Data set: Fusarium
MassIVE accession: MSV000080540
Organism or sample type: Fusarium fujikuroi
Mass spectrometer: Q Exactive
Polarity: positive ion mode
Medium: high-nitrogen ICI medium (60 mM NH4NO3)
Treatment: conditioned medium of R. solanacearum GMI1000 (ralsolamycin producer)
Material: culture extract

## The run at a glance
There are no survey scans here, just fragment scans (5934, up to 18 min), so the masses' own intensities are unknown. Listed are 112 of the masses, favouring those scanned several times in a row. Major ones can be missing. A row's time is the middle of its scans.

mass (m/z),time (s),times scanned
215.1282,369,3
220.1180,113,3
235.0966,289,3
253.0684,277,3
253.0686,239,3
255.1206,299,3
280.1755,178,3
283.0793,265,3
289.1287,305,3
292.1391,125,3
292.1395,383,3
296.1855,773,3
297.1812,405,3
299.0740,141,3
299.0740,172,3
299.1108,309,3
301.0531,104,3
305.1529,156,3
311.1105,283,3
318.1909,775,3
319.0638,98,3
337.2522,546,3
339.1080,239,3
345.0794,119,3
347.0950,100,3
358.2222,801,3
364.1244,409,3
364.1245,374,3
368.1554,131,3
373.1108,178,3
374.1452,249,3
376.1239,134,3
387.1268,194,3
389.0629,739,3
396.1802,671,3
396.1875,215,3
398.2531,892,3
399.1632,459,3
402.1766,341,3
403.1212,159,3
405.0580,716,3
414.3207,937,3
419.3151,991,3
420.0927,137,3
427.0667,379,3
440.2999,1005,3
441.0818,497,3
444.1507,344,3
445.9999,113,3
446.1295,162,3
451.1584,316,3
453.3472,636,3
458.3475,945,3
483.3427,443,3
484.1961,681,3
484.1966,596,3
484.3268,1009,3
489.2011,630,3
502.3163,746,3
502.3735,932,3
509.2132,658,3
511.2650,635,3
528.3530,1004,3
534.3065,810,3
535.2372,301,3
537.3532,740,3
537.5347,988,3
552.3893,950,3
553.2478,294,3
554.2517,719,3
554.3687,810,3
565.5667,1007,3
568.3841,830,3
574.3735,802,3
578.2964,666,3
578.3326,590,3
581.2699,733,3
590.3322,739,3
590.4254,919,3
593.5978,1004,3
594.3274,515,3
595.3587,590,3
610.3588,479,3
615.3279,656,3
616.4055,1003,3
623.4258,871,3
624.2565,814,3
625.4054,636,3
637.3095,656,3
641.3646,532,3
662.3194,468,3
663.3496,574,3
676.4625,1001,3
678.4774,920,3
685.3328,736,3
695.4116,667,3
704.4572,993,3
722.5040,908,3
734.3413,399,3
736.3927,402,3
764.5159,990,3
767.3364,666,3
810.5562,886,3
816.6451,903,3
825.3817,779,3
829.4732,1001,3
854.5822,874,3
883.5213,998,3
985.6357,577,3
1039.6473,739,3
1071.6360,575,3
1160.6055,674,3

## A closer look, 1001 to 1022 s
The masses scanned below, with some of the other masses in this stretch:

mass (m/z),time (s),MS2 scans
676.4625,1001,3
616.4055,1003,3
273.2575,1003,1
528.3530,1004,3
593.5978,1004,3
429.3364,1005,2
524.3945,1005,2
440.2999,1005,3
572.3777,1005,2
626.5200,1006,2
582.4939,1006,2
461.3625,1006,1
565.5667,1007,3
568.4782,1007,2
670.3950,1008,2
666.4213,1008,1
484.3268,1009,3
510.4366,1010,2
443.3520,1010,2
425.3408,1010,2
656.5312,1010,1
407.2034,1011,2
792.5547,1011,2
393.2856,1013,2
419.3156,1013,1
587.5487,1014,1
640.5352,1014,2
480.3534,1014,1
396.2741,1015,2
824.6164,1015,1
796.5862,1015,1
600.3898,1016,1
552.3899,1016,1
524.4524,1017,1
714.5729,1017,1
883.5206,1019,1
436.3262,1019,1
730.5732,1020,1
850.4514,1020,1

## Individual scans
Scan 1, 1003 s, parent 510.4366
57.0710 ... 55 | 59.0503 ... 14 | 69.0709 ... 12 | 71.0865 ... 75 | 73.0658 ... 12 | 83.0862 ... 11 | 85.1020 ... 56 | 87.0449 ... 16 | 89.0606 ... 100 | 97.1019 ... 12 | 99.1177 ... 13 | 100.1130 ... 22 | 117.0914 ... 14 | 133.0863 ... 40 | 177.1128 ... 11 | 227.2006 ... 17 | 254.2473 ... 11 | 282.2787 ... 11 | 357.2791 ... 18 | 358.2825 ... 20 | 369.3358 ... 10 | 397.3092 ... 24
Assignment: Composition C27H60NO7+; not identified further. Class: Organooxygen compounds.
Assigned peaks: 57.0710: C4H9+ | 59.0503: C3H7O+ | 69.0709: C5H9+ | 71.0865: C5H11+ | 73.0658: C4H9O+ | 83.0862: C6H11+ | 85.1020: C6H13+ | 87.0449: C4H7O2+ | 97.1019: C7H13+ | 99.1177: C7H15+ | 117.0914: C6H13O2+ | 227.2006: C14H27O2+

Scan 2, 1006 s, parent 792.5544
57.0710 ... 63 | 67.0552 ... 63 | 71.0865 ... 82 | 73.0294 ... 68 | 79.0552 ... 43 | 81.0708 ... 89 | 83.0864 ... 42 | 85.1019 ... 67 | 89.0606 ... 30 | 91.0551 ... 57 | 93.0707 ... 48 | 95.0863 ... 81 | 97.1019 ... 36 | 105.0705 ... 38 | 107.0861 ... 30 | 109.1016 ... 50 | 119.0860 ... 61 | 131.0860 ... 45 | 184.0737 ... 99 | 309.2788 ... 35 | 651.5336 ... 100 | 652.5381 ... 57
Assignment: Composition C45H79NO8P+; not identified further. Class: Glycerophospholipids.
Assigned peaks: 57.0710: C4H9+ | 67.0552: C5H7+ | 71.0865: C5H11+ | 73.0294: C3H5O2+ | 79.0552: C6H7+ | 81.0708: C6H9+ | 83.0864: C6H11+ | 85.1019: C6H13+ | 91.0551: C7H7+ | 93.0707: C7H9+ | 95.0863: C7H11+ | 97.1019: C7H13+ | 105.0705: C8H9+ | 107.0861: C8H11+ | 109.1016: C8H13+ | 119.0860: C9H11+ | 131.0860: C10H11+ | 184.0737: C5H15NO4P+ | 309.2788: C20H37O2+

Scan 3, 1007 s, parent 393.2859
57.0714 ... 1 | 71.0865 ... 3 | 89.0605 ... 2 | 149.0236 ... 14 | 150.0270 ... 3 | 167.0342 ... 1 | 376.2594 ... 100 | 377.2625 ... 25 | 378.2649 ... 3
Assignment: Tentative composition C21H37N4O3+.
Assigned peaks: 149.0236: C8H5O3+ | 376.2594: C21H34N3O3+ loss of NH3
Possible structures for C21H33N3O3 [M+NH4]+ (probability): 0.25 CC(C)(C)C(=O)Nc1cc(NC(=O)C(C)(C)C)cc(NC(=O)C(C)(C)C)c1 | 0.75 other

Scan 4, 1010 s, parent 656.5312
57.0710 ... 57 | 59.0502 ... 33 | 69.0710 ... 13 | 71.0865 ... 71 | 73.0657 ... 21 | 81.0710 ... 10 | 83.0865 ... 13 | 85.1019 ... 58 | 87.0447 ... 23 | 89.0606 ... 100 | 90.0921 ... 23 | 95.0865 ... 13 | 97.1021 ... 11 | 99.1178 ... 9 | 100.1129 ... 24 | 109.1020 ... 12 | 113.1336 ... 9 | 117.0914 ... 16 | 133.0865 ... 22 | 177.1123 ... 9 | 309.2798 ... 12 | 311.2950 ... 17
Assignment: Composition C34H74NO10+; not identified further. Class: Organooxygen compounds.
Assigned peaks: 57.0710: C4H9+ | 59.0502: C3H7O+ | 69.0710: C5H9+ | 71.0865: C5H11+ | 73.0657: C4H9O+ | 81.0710: C6H9+ | 83.0865: C6H11+ | 85.1019: C6H13+ | 87.0447: C4H7O2+ | 95.0865: C7H11+ | 97.1021: C7H13+ | 99.1178: C7H15+ | 109.1020: C8H13+ | 113.1336: C8H17+ | 117.0914: C6H13O2+ | 309.2798: C20H37O2+ | 311.2950: C20H39O2+

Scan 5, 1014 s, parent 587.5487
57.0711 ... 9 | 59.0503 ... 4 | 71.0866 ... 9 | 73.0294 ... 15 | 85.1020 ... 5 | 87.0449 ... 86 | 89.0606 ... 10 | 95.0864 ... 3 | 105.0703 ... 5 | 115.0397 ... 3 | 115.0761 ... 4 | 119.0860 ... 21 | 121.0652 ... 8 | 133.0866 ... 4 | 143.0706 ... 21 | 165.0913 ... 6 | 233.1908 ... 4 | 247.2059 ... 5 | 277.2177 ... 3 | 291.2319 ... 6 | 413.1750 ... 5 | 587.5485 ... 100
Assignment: Tentatively N-[2-(hexadecanoylamino)ethyl]octadecanamide, CCCCCCCCCCCCCCCCCC(=O)NCCNC(=O)CCCCCCCCCCCCCCC or a related isomer (C36H72N2O2, [M+Na]+). This ion alone may not settle the call.
Assigned peaks: 57.0711: C4H9+ | 59.0503: C3H7O+ | 71.0866: C5H11+ | 73.0294: C3H5O2+ | 85.1020: C6H13+ | 87.0449: C4H7O2+ | 105.0703: C8H9+ | 115.0761: C6H11O2+ | 119.0860: C9H11+ | 121.0652: C8H9O+ | 165.0913: C10H13O2+ | 233.1908: C16H25O+ | 247.2059: C17H27O+ | 291.2319: C19H31O2+ | 587.5485: precursor

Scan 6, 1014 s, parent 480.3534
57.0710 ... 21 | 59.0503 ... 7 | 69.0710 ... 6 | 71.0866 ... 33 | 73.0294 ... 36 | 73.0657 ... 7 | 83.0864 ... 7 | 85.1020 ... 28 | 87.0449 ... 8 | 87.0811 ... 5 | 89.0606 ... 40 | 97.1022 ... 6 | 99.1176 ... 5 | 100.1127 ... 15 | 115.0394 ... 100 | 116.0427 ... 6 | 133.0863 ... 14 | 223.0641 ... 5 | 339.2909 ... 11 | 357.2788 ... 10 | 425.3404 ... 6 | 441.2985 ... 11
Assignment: Fragments with one fitting formula: 133.0863 C6H13O3+, 115.0394 C5H7O3+, 100.1127 C6H14N+, 97.1022 C7H13+, 89.0606 C4H9O2+, 87.0449 C4H7O2+, 85.1020 C6H13+, 83.0864 C6H11+, 73.0657 C4H9O+. No confident formula. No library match.

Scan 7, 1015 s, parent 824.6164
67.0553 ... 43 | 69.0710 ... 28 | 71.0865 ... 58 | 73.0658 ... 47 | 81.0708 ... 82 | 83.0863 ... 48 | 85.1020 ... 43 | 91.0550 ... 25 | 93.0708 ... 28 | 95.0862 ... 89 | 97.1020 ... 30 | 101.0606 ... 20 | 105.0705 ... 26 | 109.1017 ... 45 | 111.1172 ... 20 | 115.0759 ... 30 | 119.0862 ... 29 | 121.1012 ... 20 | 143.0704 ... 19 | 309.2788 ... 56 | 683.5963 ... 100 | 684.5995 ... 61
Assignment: phosphatidylethanolamine; PE 42:4; C47H86NO8P; [M+H]+.
Assigned peaks: 67.0553: C5H7+ | 69.0710: C5H9+ | 71.0865: C5H11+ | 73.0658: C4H9O+ | 81.0708: C6H9+ | 83.0863: C6H11+ | 85.1020: C6H13+ | 91.0550: C7H7+ | 93.0708: C7H9+ | 95.0862: C7H11+ | 97.1020: C7H13+ | 101.0606: C5H9O2+ | 105.0705: C8H9+ | 109.1017: C8H13+ | 111.1172: C8H15+ | 115.0759: C6H11O2+ | 119.0862: C9H11+ | 121.1012: C9H13+ | 309.2788: C20H37O2+

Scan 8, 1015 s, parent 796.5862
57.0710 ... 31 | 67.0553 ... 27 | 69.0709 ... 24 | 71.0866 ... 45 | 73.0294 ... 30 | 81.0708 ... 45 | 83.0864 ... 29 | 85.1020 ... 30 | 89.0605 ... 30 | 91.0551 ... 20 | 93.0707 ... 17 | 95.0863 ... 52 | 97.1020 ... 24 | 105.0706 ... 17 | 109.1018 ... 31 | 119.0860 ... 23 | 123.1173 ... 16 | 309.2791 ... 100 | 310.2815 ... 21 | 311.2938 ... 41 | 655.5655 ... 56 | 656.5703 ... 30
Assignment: [M+H]+ of PE 40:4, C45H82NO8P (rule-based lipid annotation).
Assigned peaks: 57.0710: C4H9+ | 67.0553: C5H7+ | 69.0709: C5H9+ | 71.0866: C5H11+ | 73.0294: C3H5O2+ | 81.0708: C6H9+ | 83.0864: C6H11+ | 85.1020: C6H13+ | 91.0551: C7H7+ | 93.0707: C7H9+ | 95.0863: C7H11+ | 97.1020: C7H13+ | 105.0706: C8H9+ | 109.1018: C8H13+ | 119.0860: C9H11+ | 123.1173: C9H15+ | 309.2791: C20H37O2+ | 655.5655: C43H75O4+

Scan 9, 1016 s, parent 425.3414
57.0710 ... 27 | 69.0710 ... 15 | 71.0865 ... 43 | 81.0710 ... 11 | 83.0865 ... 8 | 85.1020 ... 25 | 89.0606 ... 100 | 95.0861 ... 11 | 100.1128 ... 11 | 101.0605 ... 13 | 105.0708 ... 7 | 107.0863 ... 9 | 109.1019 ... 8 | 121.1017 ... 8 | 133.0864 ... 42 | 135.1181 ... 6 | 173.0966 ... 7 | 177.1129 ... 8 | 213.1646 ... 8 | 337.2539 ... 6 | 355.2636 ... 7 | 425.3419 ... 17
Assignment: Composition C29H45O2+; not identified further. This ion alone may not settle the call.
Assigned peaks: 57.0710: C4H9+ | 69.0710: C5H9+ | 71.0865: C5H11+ | 81.0710: C6H9+ | 83.0865: C6H11+ | 85.1020: C6H13+ | 95.0861: C7H11+ | 101.0605: C5H9O2+ | 105.0708: C8H9+ | 107.0863: C8H11+ | 109.1019: C8H13+ | 121.1017: C9H13+ | 135.1181: C10H15+ | 173.0966: C12H13O+ | 213.1646: C16H21+ | 337.2539: C24H33O+ loss of C5H12O | 355.2636: C24H35O2+ loss of C5H10 | 425.3419: precursor

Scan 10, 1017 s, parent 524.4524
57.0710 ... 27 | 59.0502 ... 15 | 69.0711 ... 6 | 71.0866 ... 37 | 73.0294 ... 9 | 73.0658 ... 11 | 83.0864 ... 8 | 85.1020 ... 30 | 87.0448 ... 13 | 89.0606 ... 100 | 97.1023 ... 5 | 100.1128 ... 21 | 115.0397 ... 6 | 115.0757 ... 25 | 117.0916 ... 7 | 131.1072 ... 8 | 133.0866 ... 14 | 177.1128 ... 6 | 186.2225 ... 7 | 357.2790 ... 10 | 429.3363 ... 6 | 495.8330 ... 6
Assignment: Composition C28H62NO7+; not identified further. Class: Organooxygen compounds.
Assigned peaks: 57.0710: C4H9+ | 59.0502: C3H7O+ | 69.0711: C5H9+ | 71.0866: C5H11+ | 73.0294: C3H5O2+ | 73.0658: C4H9O+ | 83.0864: C6H11+ | 85.1020: C6H13+ | 87.0448: C4H7O2+ | 97.1023: C7H13+ | 115.0397: C5H7O3+ | 115.0757: C6H11O2+ | 117.0916: C6H13O2+ | 131.1072: C7H15O2+ | 186.2225: C12H28N+

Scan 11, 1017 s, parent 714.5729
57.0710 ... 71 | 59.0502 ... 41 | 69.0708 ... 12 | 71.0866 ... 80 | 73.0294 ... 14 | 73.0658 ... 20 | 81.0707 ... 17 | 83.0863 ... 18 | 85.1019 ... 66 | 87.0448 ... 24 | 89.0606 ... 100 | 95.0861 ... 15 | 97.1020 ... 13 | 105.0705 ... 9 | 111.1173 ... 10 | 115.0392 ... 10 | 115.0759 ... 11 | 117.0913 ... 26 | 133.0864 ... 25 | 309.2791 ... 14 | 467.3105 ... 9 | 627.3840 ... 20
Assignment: Likely formula C37H76O11 ([M+NH4]+, ion C37H80NO11+). Class: Organooxygen compounds.
Assigned peaks: 57.0710: C4H9+ | 59.0502: C3H7O+ | 69.0708: C5H9+ | 71.0866: C5H11+ | 73.0294: C3H5O2+ | 73.0658: C4H9O+ | 81.0707: C6H9+ | 83.0863: C6H11+ | 85.1019: C6H13+ | 87.0448: C4H7O2+ | 95.0861: C7H11+ | 97.1020: C7H13+ | 105.0705: C8H9+ | 111.1173: C8H15+ | 115.0392: C5H7O3+ | 115.0759: C6H11O2+ | 117.0913: C6H13O2+ | 309.2791: C20H37O2+
Possible structures for C37H76O11 [M+NH4]+ (probability): 0.10 CCCCCCCCCCCCCCCCCOCCOCCOCCOCCOCCOCCOCCOCCOCCOCCO | 0.90 other

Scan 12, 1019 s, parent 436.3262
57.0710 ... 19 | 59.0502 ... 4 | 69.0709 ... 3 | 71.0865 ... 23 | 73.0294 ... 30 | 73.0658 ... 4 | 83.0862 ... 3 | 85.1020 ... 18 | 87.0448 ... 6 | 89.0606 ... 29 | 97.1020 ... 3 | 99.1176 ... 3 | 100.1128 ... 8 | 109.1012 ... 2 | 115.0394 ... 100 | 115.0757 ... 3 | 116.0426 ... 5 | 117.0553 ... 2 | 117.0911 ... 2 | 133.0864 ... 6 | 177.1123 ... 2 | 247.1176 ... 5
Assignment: Likely formula C22H42O7 ([M+NH4]+, ion C22H46NO7+).
Assigned peaks: 57.0710: C4H9+ | 59.0502: C3H7O+ | 71.0865: C5H11+ | 73.0294: C3H5O2+ | 85.1020: C6H13+ | 87.0448: C4H7O2+ | 89.0606: C4H9O2+ | 115.0394: C5H7O3+ | 133.0864: C6H13O3+

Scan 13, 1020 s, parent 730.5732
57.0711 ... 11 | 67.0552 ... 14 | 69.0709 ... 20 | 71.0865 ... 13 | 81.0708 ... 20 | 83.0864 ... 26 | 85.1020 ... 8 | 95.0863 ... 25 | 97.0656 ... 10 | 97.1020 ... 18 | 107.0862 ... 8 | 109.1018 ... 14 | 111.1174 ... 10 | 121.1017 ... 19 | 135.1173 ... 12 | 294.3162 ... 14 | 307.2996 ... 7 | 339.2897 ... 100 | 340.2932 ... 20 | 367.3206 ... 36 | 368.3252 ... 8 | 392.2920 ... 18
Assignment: Composition C41H81NO7P+; not identified further. Class: Glycerophospholipids.
Assigned peaks: 67.0552: C5H7+ | 69.0709: C5H9+ | 71.0865: C5H11+ | 81.0708: C6H9+ | 83.0864: C6H11+ | 85.1020: C6H13+ | 95.0863: C7H11+ | 97.0656: C6H9O+ | 97.1020: C7H13+ | 107.0862: C8H11+ | 109.1018: C8H13+ | 111.1174: C8H15+ | 121.1017: C9H13+ | 135.1173: C10H15+ | 294.3162: C20H40N+ | 307.2996: C21H39O+ | 339.2897: C21H39O3+ | 367.3206: C23H43O3+ | 392.2920: C20H43NO4P+

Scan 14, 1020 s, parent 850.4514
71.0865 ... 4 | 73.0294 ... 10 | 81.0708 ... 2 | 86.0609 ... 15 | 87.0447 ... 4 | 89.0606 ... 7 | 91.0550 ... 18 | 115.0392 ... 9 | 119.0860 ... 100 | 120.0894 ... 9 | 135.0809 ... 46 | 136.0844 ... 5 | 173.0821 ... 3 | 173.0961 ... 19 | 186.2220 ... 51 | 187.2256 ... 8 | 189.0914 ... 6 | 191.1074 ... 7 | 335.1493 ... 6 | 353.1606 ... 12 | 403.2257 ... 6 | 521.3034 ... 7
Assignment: Fragments with one fitting formula: 135.0809 C9H11O+, 119.0860 C9H11+, 115.0392 C5H7O3+, 91.0550 C7H7+, 89.0606 C4H9O2+, 86.0609 C4H8NO+. No confident formula. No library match.

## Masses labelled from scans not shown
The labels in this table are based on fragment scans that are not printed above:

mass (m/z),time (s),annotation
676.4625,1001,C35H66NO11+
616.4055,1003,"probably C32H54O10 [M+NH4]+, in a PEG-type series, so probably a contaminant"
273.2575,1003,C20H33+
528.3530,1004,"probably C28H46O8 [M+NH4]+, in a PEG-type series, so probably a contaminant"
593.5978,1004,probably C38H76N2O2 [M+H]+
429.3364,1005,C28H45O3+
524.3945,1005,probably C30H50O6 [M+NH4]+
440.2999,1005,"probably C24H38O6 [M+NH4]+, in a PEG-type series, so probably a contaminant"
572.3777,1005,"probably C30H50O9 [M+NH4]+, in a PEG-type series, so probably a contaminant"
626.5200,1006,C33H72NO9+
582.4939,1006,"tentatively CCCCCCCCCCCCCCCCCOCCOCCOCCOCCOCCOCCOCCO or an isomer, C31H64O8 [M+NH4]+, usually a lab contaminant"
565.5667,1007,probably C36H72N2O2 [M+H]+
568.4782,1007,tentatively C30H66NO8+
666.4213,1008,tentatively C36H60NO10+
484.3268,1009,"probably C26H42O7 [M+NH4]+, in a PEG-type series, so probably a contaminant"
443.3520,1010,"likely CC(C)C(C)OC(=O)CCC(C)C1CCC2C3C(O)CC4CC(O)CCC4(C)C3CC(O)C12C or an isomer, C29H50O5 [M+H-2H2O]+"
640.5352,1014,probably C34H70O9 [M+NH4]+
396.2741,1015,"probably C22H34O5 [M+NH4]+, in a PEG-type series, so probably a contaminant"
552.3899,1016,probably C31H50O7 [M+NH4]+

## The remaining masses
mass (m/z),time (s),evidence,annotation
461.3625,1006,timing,probably [M+H-H2O]+ of the molecule that gives 443.3520 (C29H50O5)
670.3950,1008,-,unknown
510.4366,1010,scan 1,C27H60NO7+
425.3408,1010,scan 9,probably C29H45O2+
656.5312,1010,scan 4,C34H74NO10+
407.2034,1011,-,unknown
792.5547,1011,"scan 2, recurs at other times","C45H79NO8P+ (perhaps background, or a peak's tail)"
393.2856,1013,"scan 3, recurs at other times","tentatively C21H37N4O3+ (perhaps background, or a peak's tail)"
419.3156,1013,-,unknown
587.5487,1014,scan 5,"tentatively N-[2-(hexadecanoylamino)ethyl]octadecanamide or an isomer, C36H72N2O2 [M+Na]+, usually a lab contaminant"
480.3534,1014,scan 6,unknown
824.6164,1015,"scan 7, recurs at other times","PE 42:4, C47H86NO8P [M+H]+ (perhaps background, or a peak's tail)"
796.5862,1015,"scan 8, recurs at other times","PE 40:4, C45H82NO8P [M+H]+ (perhaps background, or a peak's tail)"
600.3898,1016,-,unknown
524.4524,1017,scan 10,C28H62NO7+
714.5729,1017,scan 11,probably C37H76O11 [M+NH4]+
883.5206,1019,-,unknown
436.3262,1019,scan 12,probably C22H42O7 [M+NH4]+
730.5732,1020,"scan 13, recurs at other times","C41H81NO7P+ (perhaps background, or a peak's tail)"
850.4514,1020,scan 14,unknown

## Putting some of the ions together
- At 1010 s, 2 masses probably come from one molecule, likely CC(C)C(C)OC(=O)CCC(C)C1CCC2C3C(O)CC4CC(O)CCC4(C)C3CC(O)C12C or an isomer (C29H50O5): 443.3520 [M+H-2H2O]+ and 461.3625 [M+H-H2O]+.